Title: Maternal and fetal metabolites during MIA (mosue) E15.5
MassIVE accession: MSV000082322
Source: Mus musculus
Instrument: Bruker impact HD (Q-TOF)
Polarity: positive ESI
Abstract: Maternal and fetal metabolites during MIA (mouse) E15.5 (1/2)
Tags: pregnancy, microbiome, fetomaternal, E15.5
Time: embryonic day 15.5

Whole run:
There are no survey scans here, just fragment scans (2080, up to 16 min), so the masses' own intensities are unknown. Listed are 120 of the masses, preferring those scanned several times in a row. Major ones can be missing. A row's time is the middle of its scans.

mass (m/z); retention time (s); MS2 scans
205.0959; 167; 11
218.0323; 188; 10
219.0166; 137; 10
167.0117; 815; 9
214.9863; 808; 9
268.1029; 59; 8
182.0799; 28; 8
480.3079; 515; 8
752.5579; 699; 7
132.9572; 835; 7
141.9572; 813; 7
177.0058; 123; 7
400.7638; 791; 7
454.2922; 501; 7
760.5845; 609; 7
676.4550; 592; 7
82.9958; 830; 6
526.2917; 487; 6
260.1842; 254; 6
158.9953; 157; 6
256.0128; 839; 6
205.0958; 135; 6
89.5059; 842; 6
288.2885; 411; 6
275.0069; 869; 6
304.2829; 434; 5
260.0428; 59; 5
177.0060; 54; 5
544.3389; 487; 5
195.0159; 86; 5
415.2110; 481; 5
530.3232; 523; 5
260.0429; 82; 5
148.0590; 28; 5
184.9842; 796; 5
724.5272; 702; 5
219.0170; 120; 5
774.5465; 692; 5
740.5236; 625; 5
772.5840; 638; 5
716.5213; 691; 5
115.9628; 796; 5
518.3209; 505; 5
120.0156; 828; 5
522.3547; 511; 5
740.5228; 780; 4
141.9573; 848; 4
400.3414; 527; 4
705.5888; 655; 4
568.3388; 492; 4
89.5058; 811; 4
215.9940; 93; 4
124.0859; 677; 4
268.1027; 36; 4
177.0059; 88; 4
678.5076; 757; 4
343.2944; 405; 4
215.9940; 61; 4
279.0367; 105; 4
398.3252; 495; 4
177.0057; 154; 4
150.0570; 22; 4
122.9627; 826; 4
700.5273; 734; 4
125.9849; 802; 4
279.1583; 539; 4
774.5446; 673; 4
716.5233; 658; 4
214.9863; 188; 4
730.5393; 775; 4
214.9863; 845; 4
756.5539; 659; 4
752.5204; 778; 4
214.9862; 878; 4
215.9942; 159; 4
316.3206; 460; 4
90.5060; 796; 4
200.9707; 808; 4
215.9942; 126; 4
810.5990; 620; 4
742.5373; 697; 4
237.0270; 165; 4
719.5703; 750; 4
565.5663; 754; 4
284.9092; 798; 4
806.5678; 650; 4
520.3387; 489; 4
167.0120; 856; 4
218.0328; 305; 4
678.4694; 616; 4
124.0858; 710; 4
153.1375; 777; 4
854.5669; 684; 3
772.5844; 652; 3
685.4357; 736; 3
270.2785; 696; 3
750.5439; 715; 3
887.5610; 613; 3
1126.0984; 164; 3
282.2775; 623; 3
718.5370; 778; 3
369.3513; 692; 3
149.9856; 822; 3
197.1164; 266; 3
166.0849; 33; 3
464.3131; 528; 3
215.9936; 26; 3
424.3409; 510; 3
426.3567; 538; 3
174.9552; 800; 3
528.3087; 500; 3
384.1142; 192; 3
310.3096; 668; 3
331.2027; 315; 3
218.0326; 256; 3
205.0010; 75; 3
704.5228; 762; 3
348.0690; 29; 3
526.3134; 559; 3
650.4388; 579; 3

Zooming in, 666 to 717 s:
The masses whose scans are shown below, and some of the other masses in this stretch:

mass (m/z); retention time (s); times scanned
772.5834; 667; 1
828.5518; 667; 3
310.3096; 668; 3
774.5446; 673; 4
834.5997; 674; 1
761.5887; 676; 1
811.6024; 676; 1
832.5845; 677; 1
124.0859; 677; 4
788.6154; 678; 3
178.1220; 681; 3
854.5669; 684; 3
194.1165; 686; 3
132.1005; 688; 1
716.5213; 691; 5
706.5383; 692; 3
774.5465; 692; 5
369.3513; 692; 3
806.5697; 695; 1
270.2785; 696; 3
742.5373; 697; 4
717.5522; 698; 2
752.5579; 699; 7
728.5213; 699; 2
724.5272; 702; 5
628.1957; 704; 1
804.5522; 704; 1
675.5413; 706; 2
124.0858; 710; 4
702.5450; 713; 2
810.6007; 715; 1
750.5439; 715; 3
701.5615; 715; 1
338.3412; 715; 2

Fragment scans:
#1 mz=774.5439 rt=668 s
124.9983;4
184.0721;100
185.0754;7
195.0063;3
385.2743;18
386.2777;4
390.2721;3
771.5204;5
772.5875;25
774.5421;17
Ion formula probably C45H77NO7P+. (p = 0.80). Likely class: Glycerophospholipids.
Assigned peaks:
- m/z 124.9983 C2H6O4P+
- m/z 184.0721 C5H15NO4P+
- m/z 385.2743 C28H35N+•
- m/z 774.5421 C45H77NO7P+ precursor

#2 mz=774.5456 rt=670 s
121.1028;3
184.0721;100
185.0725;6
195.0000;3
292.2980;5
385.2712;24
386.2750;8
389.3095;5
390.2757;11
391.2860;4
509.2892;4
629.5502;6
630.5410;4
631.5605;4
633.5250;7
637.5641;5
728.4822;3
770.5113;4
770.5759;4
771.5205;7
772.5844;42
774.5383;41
Ion formula probably C45H77NO7P+. (p = 0.80). Likely class: Glycerophospholipids.
Assigned peaks:
- m/z 184.0721 C5H15NO4P+
- m/z 292.2980 C20H38N+
- m/z 630.5410 C40H72NO4+
- m/z 631.5605 C41H75O4+
- m/z 774.5383 C45H77NO7P+ precursor

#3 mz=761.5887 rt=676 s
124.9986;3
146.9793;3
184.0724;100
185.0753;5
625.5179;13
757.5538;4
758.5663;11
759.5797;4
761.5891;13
Likely the lipid PC 34:1 (C42H82NO8P, [M+H]+). What was isolated is the M+1 isotope of that ion. (p = 0.78)

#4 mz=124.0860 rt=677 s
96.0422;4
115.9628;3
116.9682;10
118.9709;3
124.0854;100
Ion formula probably C6H10N3+. A better scan would help confirm this.

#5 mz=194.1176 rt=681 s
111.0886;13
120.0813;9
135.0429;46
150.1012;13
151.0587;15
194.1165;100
Ion formula probably C11H16NO2+.

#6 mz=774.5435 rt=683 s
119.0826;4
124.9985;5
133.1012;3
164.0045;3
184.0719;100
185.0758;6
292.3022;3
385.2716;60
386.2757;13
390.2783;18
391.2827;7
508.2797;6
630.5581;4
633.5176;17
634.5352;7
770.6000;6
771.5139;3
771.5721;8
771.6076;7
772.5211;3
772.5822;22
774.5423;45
Ion formula probably C45H77NO7P+. (p = 0.80). Likely class: Glycerophospholipids.
Assigned peaks:
- m/z 124.9985 C2H6O4P+
- m/z 184.0719 C5H15NO4P+
- m/z 385.2716 C25H37O3+
- m/z 390.2783 C27H36NO+
- m/z 508.2797 C27H43NO6P+
- m/z 630.5581 C44H72NO+
- m/z 774.5423 C45H77NO7P+ precursor

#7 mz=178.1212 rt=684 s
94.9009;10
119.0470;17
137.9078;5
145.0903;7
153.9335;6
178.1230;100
Ion formula probably C11H16NO+. A better scan would help confirm this.

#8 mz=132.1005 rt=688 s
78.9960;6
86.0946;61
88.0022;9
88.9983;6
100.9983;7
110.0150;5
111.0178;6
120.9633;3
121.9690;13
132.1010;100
Mass differences fit CH2O2 to 86.0946. Formula: undetermined. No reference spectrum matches.

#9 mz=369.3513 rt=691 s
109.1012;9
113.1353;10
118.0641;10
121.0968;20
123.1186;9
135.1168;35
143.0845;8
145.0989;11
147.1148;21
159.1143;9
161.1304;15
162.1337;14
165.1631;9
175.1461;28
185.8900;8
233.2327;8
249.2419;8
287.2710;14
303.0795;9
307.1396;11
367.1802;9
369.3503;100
[M+H-H2O]+ of C27H46O; a weak lead is Cholesterol, CC(C)CCCC(C)C1CCC2C3CC=C4CC(O)CCC4(C)C3CCC12C or something close to it.

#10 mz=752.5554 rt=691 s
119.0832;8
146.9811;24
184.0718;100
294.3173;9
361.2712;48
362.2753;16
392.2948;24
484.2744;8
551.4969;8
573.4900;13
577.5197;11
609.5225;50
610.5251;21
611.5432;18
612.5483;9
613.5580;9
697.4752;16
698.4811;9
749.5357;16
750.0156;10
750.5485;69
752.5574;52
Ion formula probably C43H79NO7P+. (p = 0.55).
Assigned peaks:
- m/z 184.0718 C5H15NO4P+
- m/z 361.2712 C23H37O3+
- m/z 392.2948 C27H38NO+
- m/z 551.4969 C35H67O4+
- m/z 577.5197 C40H67NO+•
- m/z 609.5225 C41H69O3+
- m/z 752.5574 C43H79NO7P+ precursor

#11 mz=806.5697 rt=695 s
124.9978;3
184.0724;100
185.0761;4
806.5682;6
Level 3: PC 38:6 | C46H80NO8P | [M+H]+. Only the total of carbons and double bonds is known.
Assigned peaks:
- m/z 184.0724 C5H15NO4P+

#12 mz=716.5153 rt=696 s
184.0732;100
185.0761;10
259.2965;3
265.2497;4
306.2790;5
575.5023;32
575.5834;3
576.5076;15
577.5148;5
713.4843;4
Composition C39H75NO8P+; not identified further. (p = 1.00). Likely class: Glycerophospholipids.
Assigned peaks:
- m/z 184.0732 C5H15NO4P+
- m/z 265.2497 C18H33O+
- m/z 306.2790 C20H36NO+
- m/z 575.5023 C37H67O4+
- m/z 577.5148 C37H69O4+

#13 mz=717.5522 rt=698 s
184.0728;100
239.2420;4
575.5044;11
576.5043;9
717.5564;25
Ion formula probably C39H78N2O7P+.
Assigned peaks:
- m/z 184.0728 C5H15NO4P+
- m/z 717.5564 C39H78N2O7P+ precursor

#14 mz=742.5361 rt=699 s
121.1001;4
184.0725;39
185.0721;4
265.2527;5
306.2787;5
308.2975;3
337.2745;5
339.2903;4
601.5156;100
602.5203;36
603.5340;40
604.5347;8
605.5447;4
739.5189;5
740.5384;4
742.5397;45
Composition C41H77NO8P+; not identified further. (p = 0.99). Likely class: Glycerophospholipids.
Assigned peaks:
- m/z 121.1001 C9H13+
- m/z 184.0725 C5H15NO4P+
- m/z 306.2787 C20H36NO+
- m/z 601.5156 C39H69O4+
- m/z 603.5340 C39H71O4+
- m/z 605.5447 C39H73O4+
- m/z 742.5397 C41H77NO8P+ precursor

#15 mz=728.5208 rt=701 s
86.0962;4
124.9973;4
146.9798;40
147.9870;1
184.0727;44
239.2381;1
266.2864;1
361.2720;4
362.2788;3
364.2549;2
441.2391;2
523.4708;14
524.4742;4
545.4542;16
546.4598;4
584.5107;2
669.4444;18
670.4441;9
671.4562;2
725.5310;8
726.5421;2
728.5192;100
Ion formula probably C38H76NNaO8P+. (p = 0.71). Likely class: Glycerophospholipids.
Assigned peaks:
- m/z 86.0962 C5H12N+
- m/z 361.2720 C23H37O3+
- m/z 523.4708 C33H63O4+
- m/z 669.4444 C35H67NaO8P+ (loss of C3H9N)
- m/z 728.5192 C38H76NNaO8P+ precursor

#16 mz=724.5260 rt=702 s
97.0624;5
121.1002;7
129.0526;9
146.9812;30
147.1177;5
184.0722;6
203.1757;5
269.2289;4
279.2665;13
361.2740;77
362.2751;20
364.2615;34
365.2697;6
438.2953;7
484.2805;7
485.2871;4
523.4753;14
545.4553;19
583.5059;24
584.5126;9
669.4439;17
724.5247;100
Composition C41H75NO7P+; not identified further. (p = 0.99). Likely class: Glycerophospholipids.
Assigned peaks:
- m/z 121.1002 C9H13+
- m/z 184.0722 C5H15NO4P+
- m/z 279.2665 C19H35O+
- m/z 364.2615 C25H34NO+
- m/z 438.2953 C21H45NO6P+
- m/z 484.2805 C25H43NO6P+
- m/z 545.4553 C35H61O4+
- m/z 583.5059 C39H67O3+
- m/z 584.5126 C35H71NO3P+
- m/z 724.5247 C41H75NO7P+ precursor

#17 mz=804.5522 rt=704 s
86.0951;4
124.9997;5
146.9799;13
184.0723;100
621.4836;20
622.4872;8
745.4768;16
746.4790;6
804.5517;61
Lipid PC 38:7 (C46H78NO8P, [M+H]+); chains and positions are not fixed. (p = 0.93).
Assigned peaks:
- m/z 124.9997 C2H6O4P+
- m/z 184.0723 C5H15NO4P+
- m/z 745.4768 C43H70O8P+ (loss of C3H9N)
- m/z 804.5517 C46H79NO8P+ precursor

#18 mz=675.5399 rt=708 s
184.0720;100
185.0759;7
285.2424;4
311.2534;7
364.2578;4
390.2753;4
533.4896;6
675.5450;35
Level 3: SM 32:1;O2 | C37H75N2O6P | [M+H]+.
Assigned peaks:
- m/z 184.0720 C5H15NO4P+
- m/z 364.2578 C18H39NO4P+
- m/z 675.5450 C37H76N2O6P+ precursor

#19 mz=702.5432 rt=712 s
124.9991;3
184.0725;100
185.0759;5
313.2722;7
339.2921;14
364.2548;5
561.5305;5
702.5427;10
Composition C39H77NO7P+; not identified further. (p = 0.96). Likely class: Glycerophospholipids.
Assigned peaks:
- m/z 184.0725 C5H15NO4P+
- m/z 313.2722 C19H37O3+
- m/z 339.2921 C24H37N+•
- m/z 561.5305 C34H74O3P+
- m/z 702.5427 C39H77NO7P+ precursor

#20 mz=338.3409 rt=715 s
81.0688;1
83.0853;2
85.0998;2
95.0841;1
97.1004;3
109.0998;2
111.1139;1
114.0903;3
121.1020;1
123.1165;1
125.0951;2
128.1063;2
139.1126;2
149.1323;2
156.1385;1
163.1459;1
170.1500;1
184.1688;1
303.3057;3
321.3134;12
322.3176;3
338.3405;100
Ion C22H44NO+, likely [M+H]+ of C22H43NO; structure open. (p = 0.97). Likely class: Fatty Acyls.
Assigned peaks:
- m/z 81.0688 C6H9+
- m/z 83.0853 C6H11+
- m/z 85.0998 C6H13+
- m/z 95.0841 C7H11+
- m/z 97.1004 C7H13+
- m/z 109.0998 C8H13+
- m/z 114.0903 C6H12NO+
- m/z 123.1165 C9H15+
- m/z 125.0951 C8H13O+
- m/z 128.1063 C7H14NO+
- m/z 149.1323 C11H17+
- m/z 184.1688 C11H22NO+
- m/z 321.3134 C22H41O+ (loss of NH3)
- m/z 338.3405 C22H44NO+ precursor

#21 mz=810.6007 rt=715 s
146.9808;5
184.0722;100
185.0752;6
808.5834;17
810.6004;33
Ion C46H85NO8P+, likely [M+H]+ of C46H84NO8P; structure open. (p = 0.94). Likely class: Glycerophospholipids.
Assigned peaks:
- m/z 184.0722 C5H15NO4P+
- m/z 810.6004 C46H85NO8P+ precursor

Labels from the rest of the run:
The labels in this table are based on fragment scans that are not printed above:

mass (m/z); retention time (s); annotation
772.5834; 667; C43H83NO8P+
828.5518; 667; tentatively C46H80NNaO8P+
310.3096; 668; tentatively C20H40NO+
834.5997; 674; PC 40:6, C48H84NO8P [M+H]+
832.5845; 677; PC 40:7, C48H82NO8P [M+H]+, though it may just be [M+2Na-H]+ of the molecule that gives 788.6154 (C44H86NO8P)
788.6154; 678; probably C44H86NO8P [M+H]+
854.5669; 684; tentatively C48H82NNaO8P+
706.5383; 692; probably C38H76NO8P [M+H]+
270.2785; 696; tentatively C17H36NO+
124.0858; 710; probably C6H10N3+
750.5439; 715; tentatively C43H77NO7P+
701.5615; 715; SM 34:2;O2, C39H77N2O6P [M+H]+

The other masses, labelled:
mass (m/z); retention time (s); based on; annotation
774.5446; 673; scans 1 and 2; tentatively C45H77NO7P+
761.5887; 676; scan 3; perhaps an isotope peak of C42H83NO8P+
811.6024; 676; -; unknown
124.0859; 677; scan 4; tentatively C6H10N3+
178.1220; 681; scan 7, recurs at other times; tentatively C11H16NO+ (perhaps background, or a peak's tail)
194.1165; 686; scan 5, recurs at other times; tentatively C11H16NO2+ (perhaps background, or a peak's tail)
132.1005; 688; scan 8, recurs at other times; unknown (perhaps background, or a peak's tail)
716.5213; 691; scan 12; C39H75NO8P+
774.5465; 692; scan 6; tentatively C45H77NO7P+
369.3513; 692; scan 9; tentatively Cholesterol or an isomer, C27H46O [M+H-H2O]+
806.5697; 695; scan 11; PC 38:6, C46H80NO8P [M+H]+
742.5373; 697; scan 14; C41H77NO8P+
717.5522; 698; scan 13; tentatively C39H78N2O7P+
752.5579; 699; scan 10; tentatively C43H79NO7P+
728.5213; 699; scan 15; tentatively C38H76NNaO8P+
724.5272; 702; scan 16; C41H75NO7P+
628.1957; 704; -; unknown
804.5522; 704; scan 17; PC 38:7, C46H78NO8P [M+H]+
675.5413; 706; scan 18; SM 32:1;O2, C37H75N2O6P [M+H]+
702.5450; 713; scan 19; C39H77NO7P+
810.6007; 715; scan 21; probably C46H84NO8P [M+H]+
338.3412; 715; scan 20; probably C22H43NO [M+H]+